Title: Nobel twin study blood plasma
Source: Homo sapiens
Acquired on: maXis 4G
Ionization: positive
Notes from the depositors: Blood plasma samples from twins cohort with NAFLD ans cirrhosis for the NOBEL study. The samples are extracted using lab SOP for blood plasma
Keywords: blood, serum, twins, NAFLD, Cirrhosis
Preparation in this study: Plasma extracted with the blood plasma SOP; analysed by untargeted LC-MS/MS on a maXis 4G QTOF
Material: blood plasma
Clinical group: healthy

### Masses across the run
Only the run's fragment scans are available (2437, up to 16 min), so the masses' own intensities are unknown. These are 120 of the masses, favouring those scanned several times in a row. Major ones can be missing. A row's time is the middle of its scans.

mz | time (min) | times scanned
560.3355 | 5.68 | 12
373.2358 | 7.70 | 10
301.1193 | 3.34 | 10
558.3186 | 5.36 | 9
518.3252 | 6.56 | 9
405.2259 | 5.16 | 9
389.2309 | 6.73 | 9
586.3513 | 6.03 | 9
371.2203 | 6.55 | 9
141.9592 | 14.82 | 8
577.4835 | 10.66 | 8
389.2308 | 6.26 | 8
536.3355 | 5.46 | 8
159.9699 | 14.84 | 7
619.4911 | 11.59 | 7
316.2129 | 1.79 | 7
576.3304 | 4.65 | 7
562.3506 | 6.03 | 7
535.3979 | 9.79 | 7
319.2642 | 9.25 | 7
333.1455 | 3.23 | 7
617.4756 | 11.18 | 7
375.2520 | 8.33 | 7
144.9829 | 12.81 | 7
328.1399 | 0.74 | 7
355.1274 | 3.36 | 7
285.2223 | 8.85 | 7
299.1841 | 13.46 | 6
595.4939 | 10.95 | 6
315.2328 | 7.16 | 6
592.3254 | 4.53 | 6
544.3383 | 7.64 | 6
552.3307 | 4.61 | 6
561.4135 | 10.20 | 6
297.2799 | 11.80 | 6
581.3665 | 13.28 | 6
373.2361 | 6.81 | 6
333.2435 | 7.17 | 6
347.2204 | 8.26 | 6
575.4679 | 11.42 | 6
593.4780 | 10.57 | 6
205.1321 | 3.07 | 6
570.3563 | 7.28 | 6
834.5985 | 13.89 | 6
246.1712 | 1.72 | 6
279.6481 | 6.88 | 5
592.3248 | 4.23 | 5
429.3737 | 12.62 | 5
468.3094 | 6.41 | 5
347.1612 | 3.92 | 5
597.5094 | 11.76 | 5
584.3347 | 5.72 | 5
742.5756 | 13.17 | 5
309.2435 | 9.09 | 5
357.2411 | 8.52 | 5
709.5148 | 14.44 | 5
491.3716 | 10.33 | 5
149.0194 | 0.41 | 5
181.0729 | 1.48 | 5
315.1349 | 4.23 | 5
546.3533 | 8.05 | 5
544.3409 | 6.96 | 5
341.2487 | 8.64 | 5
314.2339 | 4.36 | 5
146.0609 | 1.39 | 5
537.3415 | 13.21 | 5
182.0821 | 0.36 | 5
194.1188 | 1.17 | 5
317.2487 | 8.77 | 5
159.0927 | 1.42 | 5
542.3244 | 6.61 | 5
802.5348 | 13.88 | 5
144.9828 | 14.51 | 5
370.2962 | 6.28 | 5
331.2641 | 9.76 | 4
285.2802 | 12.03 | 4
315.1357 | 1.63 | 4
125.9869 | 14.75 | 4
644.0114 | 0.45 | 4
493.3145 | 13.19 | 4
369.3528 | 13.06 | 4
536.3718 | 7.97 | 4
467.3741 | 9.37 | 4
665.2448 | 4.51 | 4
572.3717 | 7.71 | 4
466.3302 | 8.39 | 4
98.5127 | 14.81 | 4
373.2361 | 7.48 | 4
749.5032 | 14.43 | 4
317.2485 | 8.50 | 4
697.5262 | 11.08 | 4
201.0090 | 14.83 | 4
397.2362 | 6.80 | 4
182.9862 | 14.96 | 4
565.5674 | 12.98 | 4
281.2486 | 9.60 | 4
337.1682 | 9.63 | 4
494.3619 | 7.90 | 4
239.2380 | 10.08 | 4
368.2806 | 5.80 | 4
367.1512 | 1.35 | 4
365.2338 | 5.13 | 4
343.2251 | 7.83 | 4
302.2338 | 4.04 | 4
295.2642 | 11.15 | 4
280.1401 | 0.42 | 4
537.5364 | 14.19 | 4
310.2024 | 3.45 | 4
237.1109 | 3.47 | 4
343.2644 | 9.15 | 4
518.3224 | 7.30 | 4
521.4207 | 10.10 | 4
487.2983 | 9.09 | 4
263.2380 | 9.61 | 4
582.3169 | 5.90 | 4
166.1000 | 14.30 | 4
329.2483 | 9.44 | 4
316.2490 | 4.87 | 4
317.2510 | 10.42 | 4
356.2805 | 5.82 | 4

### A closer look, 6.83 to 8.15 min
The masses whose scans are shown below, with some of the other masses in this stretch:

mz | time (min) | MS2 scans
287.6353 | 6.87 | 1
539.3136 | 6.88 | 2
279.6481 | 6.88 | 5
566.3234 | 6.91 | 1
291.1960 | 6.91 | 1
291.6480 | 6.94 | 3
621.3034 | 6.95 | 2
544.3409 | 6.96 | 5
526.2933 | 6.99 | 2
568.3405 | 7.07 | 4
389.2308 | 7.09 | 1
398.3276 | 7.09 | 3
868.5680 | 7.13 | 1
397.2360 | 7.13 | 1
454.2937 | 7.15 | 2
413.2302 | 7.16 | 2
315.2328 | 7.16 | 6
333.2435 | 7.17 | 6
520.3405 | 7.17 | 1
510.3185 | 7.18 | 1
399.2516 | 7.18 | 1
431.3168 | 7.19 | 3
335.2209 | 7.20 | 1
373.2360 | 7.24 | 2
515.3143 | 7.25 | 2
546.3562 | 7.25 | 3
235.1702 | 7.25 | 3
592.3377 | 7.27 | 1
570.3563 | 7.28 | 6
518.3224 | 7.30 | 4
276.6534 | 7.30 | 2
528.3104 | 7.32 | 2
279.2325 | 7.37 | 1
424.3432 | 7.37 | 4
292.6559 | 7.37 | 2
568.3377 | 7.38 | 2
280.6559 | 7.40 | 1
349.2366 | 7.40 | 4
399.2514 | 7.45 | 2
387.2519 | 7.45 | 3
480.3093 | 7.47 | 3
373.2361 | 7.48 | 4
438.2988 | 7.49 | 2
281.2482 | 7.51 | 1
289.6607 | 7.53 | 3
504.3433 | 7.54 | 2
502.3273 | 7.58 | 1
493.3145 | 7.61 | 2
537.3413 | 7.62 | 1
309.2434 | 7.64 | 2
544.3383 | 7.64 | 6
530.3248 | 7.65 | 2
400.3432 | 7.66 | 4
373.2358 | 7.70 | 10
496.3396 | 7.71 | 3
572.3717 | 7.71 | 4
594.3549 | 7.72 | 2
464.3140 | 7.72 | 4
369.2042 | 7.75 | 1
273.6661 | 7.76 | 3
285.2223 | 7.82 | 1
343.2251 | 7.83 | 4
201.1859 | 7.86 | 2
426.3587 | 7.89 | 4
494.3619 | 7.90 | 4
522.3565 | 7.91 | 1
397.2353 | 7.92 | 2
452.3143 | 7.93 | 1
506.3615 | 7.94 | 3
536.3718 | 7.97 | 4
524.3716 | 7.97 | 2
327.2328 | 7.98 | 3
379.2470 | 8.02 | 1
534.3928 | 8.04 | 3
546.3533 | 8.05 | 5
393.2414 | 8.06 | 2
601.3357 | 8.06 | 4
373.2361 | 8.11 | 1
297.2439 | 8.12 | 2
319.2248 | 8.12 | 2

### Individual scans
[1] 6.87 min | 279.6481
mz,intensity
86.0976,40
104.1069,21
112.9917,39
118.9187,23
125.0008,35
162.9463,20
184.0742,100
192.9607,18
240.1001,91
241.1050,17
No confident formula. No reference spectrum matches.

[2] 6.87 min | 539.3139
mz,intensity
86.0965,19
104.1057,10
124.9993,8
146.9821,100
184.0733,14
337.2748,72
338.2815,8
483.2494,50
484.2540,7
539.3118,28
By mass alone: 86.0965 C5H12N+. No confident formula. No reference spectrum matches.

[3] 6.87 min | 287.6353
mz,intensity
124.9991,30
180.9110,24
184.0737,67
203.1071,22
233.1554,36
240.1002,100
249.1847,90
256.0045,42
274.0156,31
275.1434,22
No confident formula. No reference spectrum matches.

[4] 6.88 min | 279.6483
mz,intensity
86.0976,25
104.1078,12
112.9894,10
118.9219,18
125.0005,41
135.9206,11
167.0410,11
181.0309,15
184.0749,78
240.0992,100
No confident formula. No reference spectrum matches.

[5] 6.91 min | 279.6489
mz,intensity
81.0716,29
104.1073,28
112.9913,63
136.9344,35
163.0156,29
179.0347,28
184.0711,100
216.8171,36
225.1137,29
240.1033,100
No confident formula. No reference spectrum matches.

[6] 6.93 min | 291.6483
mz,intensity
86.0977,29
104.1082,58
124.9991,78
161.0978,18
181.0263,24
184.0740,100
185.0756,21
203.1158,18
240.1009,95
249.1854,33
By mass alone: 86.0977 C5H12N+. No confident formula. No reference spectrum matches.

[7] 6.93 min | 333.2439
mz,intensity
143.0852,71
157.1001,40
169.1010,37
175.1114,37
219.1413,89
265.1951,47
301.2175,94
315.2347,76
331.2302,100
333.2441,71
Ion formula probably C21H33O3+. Much of the strong signal is not assigned to this ion.

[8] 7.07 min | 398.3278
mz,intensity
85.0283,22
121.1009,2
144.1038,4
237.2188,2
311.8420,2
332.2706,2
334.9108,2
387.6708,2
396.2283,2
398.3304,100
The ion is C23H44NO4+. Class: Fatty Acyls.
Annotated peaks:
- m/z 85.0283 C4H5O2+
- m/z 121.1009 C9H13+
- m/z 398.3304 C23H44NO4+ precursor

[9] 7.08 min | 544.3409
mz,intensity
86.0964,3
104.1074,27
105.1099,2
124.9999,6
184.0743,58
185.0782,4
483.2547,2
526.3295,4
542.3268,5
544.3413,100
LPC 20:4, C28H50NO7P, [M+H]+; lysophosphatidylcholine by its class-specific fragments.
Annotated peaks:
- m/z 86.0964 C5H12N+
- m/z 104.1074 C5H14NO+
- m/z 124.9999 C2H6O4P+
- m/z 184.0743 C5H15NO4P+
- m/z 526.3295 C28H49NO6P+ (H2O lost)
- m/z 544.3413 C28H51NO7P+ precursor

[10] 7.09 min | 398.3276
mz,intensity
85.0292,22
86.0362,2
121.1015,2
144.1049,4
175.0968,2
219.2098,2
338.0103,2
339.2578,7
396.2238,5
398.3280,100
The ion is C23H44NO4+. Class: Fatty Acyls.
Annotated peaks:
- m/z 85.0292 C4H5O2+
- m/z 121.1015 C9H13+
- m/z 175.0968 C8H15O4+
- m/z 398.3280 C23H44NO4+ precursor

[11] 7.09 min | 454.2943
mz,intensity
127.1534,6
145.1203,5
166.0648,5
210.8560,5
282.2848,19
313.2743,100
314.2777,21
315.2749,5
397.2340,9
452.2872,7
lysophosphatidylethanolamine; LPE 16:0; C21H44NO7P; [M+H]+. The spectrum gives chain length, not branching or attachment site.
Annotated peaks:
- m/z 313.2743 C19H37O3+ (C2H8NO4P lost)

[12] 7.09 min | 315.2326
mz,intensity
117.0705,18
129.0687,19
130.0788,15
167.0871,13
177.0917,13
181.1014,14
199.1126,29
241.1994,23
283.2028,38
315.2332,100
By mass alone: 117.0705 C9H9+. No confident formula. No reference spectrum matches.

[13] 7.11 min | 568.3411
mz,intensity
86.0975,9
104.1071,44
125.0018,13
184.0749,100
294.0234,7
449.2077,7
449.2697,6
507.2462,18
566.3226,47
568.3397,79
LPC 22:6, C30H50NO7P, [M+H]+; lysophosphatidylcholine by its class-specific fragments.
Annotated peaks:
- m/z 86.0975 C5H12N+
- m/z 104.1071 C5H14NO+
- m/z 184.0749 C5H15NO4P+
- m/z 568.3397 C30H51NO7P+ precursor

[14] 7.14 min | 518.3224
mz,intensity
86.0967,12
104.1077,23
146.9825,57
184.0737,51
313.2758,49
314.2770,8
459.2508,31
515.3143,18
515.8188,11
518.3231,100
The ion is C24H50NNaO7P+. Class: Glycerophospholipids.
Annotated peaks:
- m/z 86.0967 C5H12N+
- m/z 104.1077 C5H14NO+
- m/z 146.9825 C2H5NaO4P+
- m/z 313.2758 C19H37O3+
- m/z 459.2508 C21H41NaO7P+ (C3H9N lost)
- m/z 518.3231 C24H50NNaO7P+ precursor

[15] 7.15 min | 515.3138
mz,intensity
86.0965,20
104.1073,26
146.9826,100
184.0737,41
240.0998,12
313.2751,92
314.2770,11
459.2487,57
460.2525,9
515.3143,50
By mass alone: 104.1073 C5H14NO+, 86.0965 C5H12N+. Commonly read as 104.1073 (choline), though other structures fit. No confident formula. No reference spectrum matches.

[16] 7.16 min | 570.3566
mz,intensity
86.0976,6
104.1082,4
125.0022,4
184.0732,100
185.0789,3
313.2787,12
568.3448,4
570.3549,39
lysophosphatidylcholine; LPC 22:5; C30H52NO7P; [M+H]+. The chain is known only by its carbons and double bonds.
Annotated peaks:
- m/z 86.0976 C5H12N+
- m/z 184.0732 C5H15NO4P+
- m/z 313.2787 C22H35N+•
- m/z 570.3549 C30H53NO7P+ precursor

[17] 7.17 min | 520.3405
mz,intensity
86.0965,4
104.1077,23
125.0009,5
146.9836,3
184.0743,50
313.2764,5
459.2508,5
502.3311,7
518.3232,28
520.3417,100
A weak lead: LPC 18:2, C26H50NO7P, [M+H]+.
Annotated peaks:
- m/z 86.0965 C5H12N+
- m/z 104.1077 C5H14NO+
- m/z 125.0009 C2H6O4P+
- m/z 184.0743 C5H15NO4P+
- m/z 313.2764 C19H37O3+
- m/z 502.3311 C26H49NO6P+ (H2O lost)
- m/z 520.3417 C26H51NO7P+ precursor

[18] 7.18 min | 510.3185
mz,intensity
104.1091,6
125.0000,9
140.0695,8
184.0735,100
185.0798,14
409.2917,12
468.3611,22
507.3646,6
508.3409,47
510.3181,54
A weak lead: PC 16:0, C24H48NO8P, [M+H]+.
Annotated peaks:
- m/z 125.0000 C2H6O4P+
- m/z 184.0735 C5H15NO4P+
- m/z 510.3181 C24H49NO8P+ precursor

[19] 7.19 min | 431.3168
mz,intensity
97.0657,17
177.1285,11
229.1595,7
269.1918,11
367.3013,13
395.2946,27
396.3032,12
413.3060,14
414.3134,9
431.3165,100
[M+H]+ of C27H42O4; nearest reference CC(CCCC(C)C1CCC2C3C(O)CC4=CC(=O)CCC4(C)C3CCC12C)C(=O)O, or a close isomer. (Lipids and lipid-like molecules > Steroids and steroid derivatives).
Annotated peaks:
- m/z 97.0657 C6H9O+
- m/z 177.1285 C12H17O+
- m/z 229.1595 C16H21O+
- m/z 269.1918 C19H25O+ (C8H18O3 lost)
- m/z 367.3013 C26H39O+ (CH2O2 + H2O lost)
- m/z 395.2946 C27H39O2+ (2 H2O lost)
- m/z 396.3032 C27H40O2+•
- m/z 413.3060 C27H41O3+ (H2O lost)
- m/z 414.3134 C27H42O3+•
- m/z 431.3165 C27H43O4+ precursor

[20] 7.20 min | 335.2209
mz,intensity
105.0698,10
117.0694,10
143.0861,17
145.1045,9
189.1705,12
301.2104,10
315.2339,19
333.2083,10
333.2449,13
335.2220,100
Ion formula probably C18H32NaO4+. A better scan would help confirm this.

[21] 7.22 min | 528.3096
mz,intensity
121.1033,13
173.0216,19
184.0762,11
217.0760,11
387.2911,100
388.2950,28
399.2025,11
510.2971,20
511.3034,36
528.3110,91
Ion formula probably C27H47NO7P+.
Annotated peaks:
- m/z 173.0216 C3H10O6P+
- m/z 184.0762 C12H10NO+
- m/z 387.2911 C25H39O3+ (C2H8NO4P lost)
- m/z 528.3110 C27H47NO7P+ precursor

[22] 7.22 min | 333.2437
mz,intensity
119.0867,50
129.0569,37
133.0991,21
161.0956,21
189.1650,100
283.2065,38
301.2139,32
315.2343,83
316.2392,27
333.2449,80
The ion is C21H33O3+.
Annotated peaks:
- m/z 119.0867 C9H11+
- m/z 189.1650 C14H21+ (C7H12O3 lost)
- m/z 283.2065 C20H27O+
- m/z 315.2343 C21H31O2+ (H2O lost)
- m/z 333.2449 C21H33O3+ precursor

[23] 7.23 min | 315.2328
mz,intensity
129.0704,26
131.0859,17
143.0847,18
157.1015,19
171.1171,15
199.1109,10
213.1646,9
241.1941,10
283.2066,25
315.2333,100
The ion is C21H31O2+.
Annotated peaks:
- m/z 129.0704 C10H9+ (C11H22O2 lost)
- m/z 131.0859 C10H11+ (C11H20O2 lost)
- m/z 157.1015 C12H13+ (C9H18O2 lost)
- m/z 171.1171 C13H15+ (C8H16O2 lost)
- m/z 213.1646 C16H21+ (C5H10O2 lost)
- m/z 283.2066 C20H27O+ (CH4O lost)
- m/z 315.2333 C21H31O2+ precursor

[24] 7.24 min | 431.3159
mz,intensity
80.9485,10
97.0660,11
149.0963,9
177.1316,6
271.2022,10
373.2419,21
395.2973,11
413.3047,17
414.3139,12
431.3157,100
Ion formula probably C27H43O4+.

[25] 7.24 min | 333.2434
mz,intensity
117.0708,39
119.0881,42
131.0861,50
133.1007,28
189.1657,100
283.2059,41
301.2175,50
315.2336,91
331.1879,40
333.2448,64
The ion is C21H33O3+.
Annotated peaks:
- m/z 117.0708 C9H9+
- m/z 131.0861 C10H11+
- m/z 189.1657 C14H21+ (C7H12O3 lost)
- m/z 283.2059 C20H27O+
- m/z 301.2175 C20H29O2+ (CH4O lost)
- m/z 315.2336 C21H31O2+ (H2O lost)
- m/z 333.2448 C21H33O3+ precursor

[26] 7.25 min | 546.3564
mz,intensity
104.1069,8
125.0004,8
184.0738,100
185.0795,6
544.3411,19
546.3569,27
Fragments are those of a lysophosphatidylcholine. Mass fits LPC 20:3, C28H52NO7P, as [M+H]+. Double-bond position and branching are not determined.
Annotated peaks:
- m/z 104.1069 C5H14NO+
- m/z 125.0004 C2H6O4P+
- m/z 184.0738 C5H15NO4P+
- m/z 546.3569 C28H53NO7P+ precursor

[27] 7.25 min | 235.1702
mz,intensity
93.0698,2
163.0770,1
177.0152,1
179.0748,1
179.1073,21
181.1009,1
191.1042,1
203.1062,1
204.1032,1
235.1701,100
Ion C15H23O2+, likely [M+H]+ of C15H22O2; structure open.
Annotated peaks:
- m/z 93.0698 C7H9+ (C8H14O2 lost)
- m/z 163.0770 C10H11O2+ (C5H12 lost)
- m/z 179.1073 C11H15O2+ (C4H8 lost)
- m/z 235.1701 C15H23O2+ precursor

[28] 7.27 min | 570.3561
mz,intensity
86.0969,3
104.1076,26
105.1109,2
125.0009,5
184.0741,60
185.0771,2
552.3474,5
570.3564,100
Level 3: LPC 22:5 | C30H52NO7P | [M+H]+. The chain is known only by its carbons and double bonds.
Annotated peaks:
- m/z 86.0969 C5H12N+
- m/z 104.1076 C5H14NO+
- m/z 125.0009 C2H6O4P+
- m/z 184.0741 C5H15NO4P+
- m/z 552.3474 C30H51NO6P+ (H2O lost)
- m/z 570.3564 C30H53NO7P+ precursor

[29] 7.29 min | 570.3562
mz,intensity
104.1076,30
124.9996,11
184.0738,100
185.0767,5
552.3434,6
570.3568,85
Fragments are those of a lysophosphatidylcholine. Mass fits LPC 22:5, C30H52NO7P, as [M+H]+.
Annotated peaks:
- m/z 104.1076 C5H14NO+
- m/z 124.9996 C2H6O4P+
- m/z 184.0738 C5H15NO4P+
- m/z 570.3568 C30H53NO7P+ precursor

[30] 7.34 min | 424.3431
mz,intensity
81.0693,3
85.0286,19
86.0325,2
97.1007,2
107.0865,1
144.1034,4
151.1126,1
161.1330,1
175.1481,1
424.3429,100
The ion is C25H46NO4+. Class: Fatty Acyls.
Annotated peaks:
- m/z 81.0693 C6H9+
- m/z 85.0286 C4H5O2+
- m/z 97.1007 C7H13+
- m/z 107.0865 C8H11+
- m/z 144.1034 C7H14NO2+
- m/z 151.1126 C10H15O+
- m/z 161.1330 C12H17+
- m/z 175.1481 C13H19+
- m/z 424.3429 C25H46NO4+ precursor

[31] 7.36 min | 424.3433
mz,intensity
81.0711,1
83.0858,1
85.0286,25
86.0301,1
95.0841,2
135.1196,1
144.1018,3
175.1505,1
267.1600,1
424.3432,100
The ion is C25H46NO4+. Class: Fatty Acyls.
Annotated peaks:
- m/z 81.0711 C6H9+
- m/z 83.0858 C6H11+
- m/z 85.0286 C4H5O2+
- m/z 144.1018 C7H14NO2+
- m/z 267.1600 C15H23O4+ (C10H23N lost)
- m/z 424.3432 C25H46NO4+ precursor

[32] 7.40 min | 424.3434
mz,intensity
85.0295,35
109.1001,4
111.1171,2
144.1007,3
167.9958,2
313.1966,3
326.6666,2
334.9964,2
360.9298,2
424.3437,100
The ion is C25H46NO4+. Class: Fatty Acyls.
Annotated peaks:
- m/z 85.0295 C4H5O2+
- m/z 111.1171 C8H15+
- m/z 424.3437 C25H46NO4+ precursor

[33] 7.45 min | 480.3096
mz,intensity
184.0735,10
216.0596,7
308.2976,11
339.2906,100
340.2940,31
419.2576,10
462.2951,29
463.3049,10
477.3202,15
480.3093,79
The ion is C23H47NO7P+. Class: Glycerophospholipids.
Annotated peaks:
- m/z 184.0735 C5H15NO4P+
- m/z 308.2976 C20H38NO+ (C3H9O6P lost)
- m/z 339.2906 C21H39O3+ (C2H8NO4P lost)
- m/z 419.2576 C21H40O6P+ (C2H7NO lost)
- m/z 480.3093 C23H47NO7P+ precursor

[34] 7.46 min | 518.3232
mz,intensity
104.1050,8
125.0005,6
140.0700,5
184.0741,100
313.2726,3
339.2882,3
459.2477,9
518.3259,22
The ion is C24H50NNaO7P+. Class: Glycerophospholipids.
Annotated peaks:
- m/z 459.2477 C21H41NaO7P+ (C3H9N lost)
- m/z 518.3259 C24H50NNaO7P+ precursor

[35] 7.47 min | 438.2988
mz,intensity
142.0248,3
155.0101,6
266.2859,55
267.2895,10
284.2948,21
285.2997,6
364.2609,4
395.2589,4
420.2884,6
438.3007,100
Ion C21H45NO6P+, likely [M+H]+ of C21H44NO6P; structure open. Class: Glycerophospholipids.
Annotated peaks:
- m/z 266.2859 C18H36N+ (C3H9O6P lost)
- m/z 284.2948 C18H38NO+ (C3H7O5P lost)
- m/z 364.2609 C18H39NO4P+ (C3H6O2 lost)
- m/z 395.2589 C19H40O6P+ (C2H5N lost)
- m/z 420.2884 C21H43NO5P+ (H2O lost)
- m/z 438.3007 C21H45NO6P+ precursor

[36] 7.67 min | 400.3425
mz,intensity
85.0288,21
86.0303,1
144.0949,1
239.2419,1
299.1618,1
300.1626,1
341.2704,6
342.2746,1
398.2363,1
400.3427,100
The ion is C23H46NO4+. Class: Fatty Acyls.
Annotated peaks:
- m/z 85.0288 C4H5O2+
- m/z 341.2704 C20H37O4+ (C3H9N lost)
- m/z 400.3427 C23H46NO4+ precursor

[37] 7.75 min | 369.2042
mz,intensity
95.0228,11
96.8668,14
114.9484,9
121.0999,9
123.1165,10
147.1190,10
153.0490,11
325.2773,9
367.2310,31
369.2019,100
By mass alone: 123.1165 C9H15+. No confident formula. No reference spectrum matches.

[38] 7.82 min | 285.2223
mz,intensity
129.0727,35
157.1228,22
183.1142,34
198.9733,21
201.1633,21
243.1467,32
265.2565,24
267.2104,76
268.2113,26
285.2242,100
Ion formula probably C20H29O+. A better scan would help confirm this. Much of the strong signal is not assigned to this ion.

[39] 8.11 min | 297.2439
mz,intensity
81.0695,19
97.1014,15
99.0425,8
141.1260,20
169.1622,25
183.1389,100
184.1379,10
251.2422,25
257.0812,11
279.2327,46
The ion is C18H33O3+.
Annotated peaks:
- m/z 81.0695 C6H9+
- m/z 97.1014 C7H13+
- m/z 183.1389 C11H19O2+ (C7H14O lost)
- m/z 279.2327 C18H31O2+ (H2O lost)

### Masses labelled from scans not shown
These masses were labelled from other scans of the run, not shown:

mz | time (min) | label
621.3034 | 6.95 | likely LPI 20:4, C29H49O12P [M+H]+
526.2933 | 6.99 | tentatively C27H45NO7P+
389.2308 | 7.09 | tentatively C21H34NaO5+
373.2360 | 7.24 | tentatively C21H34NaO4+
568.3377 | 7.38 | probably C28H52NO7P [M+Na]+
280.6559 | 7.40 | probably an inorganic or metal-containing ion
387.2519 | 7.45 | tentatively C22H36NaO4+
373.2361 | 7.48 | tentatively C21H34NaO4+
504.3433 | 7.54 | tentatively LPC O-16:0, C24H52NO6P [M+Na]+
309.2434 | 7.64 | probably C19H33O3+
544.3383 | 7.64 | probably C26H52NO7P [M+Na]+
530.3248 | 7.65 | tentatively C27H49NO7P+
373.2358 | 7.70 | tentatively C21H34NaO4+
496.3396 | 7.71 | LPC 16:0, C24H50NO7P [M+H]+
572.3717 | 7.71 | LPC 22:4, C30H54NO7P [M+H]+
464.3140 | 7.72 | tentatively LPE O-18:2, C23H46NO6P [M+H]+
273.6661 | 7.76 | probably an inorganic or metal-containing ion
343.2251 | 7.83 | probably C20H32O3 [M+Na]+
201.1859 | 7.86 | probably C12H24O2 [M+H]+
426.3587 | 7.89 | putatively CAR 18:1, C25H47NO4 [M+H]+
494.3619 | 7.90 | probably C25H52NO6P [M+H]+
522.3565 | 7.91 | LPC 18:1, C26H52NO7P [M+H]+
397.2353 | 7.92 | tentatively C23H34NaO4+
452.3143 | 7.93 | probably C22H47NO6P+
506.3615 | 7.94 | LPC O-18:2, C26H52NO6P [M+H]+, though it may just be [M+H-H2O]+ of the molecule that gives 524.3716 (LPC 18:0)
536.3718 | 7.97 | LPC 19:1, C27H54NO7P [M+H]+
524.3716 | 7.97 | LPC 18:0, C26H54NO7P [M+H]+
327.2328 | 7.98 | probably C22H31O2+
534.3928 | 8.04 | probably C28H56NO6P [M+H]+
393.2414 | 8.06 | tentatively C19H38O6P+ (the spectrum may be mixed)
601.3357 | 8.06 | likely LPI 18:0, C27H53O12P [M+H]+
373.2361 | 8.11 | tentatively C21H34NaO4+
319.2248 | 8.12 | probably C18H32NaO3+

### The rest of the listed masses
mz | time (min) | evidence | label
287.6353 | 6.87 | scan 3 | no label
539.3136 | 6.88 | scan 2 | no label
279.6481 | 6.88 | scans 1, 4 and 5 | no label
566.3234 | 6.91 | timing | probably [M+Na]+ of the molecule that gives 544.3409 (LPC 20:4)
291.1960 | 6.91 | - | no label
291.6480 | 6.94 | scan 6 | no label
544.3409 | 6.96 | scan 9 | LPC 20:4, C28H50NO7P [M+H]+
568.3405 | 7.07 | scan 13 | LPC 22:6, C30H50NO7P [M+H]+
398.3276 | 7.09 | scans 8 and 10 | C23H44NO4+
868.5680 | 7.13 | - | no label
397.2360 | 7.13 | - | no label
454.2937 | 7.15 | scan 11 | LPE 16:0, C21H44NO7P [M+H]+
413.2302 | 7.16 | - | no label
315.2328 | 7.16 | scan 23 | C21H31O2+
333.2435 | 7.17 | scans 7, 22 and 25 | tentatively C21H33O3+ (the spectrum may be mixed)
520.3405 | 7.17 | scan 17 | tentatively LPC 18:2, C26H50NO7P [M+H]+
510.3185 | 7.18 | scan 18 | tentatively PC 16:0, C24H48NO8P [M+H]+
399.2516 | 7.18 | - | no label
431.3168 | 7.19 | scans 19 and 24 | tentatively CC(CCCC(C)C1CCC2C3C(O)CC4=CC(=O)CCC4(C)C3CCC12C)C(=O)O or an isomer, C27H42O4 [M+H]+
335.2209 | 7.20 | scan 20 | tentatively C18H32NaO4+
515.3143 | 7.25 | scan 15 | no label
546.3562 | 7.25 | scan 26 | LPC 20:3, C28H52NO7P [M+H]+
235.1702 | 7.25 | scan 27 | probably C15H22O2 [M+H]+
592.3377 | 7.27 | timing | probably [M+Na]+ of the molecule that gives 570.3563 (LPC 22:5)
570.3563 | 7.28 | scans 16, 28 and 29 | LPC 22:5, C30H52NO7P [M+H]+
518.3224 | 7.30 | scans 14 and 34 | C24H50NNaO7P+
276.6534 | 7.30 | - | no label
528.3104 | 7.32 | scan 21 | tentatively C27H47NO7P+
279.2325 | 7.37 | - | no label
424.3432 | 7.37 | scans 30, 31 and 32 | C25H46NO4+
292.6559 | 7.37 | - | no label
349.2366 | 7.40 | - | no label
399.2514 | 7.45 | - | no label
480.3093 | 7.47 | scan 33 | C23H47NO7P+
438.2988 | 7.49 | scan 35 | probably C21H44NO6P [M+H]+
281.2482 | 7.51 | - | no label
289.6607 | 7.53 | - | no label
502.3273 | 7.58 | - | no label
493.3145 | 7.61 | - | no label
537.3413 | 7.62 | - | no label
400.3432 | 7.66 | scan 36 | C23H46NO4+
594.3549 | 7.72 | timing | probably [M+Na]+ of the molecule that gives 572.3717 (LPC 22:4)
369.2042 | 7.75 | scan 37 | no label
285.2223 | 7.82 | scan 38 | tentatively C20H29O+ (the spectrum may be mixed)
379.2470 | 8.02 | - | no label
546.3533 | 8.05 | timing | probably [M+Na]+ of the molecule that gives 524.3716 (LPC 18:0)
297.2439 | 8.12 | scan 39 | C18H33O3+

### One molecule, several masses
- At 6.96 min, 2 masses probably come from one molecule, LPC 20:4 (C28H50NO7P): 544.3409 [M+H]+ and 566.3234 [M+Na]+.
- At 7.28 min, 2 masses probably come from one molecule, LPC 22:5 (C30H52NO7P): 570.3563 [M+H]+ and 592.3377 [M+Na]+.
- At 7.71 min, 2 masses probably come from one molecule, LPC 22:4 (C30H54NO7P): 572.3717 [M+H]+ and 594.3549 [M+Na]+.
- At 7.97 min, 2 masses probably come from one molecule, LPC 18:0 (C26H54NO7P): 524.3716 [M+H]+ and 546.3533 [M+Na]+.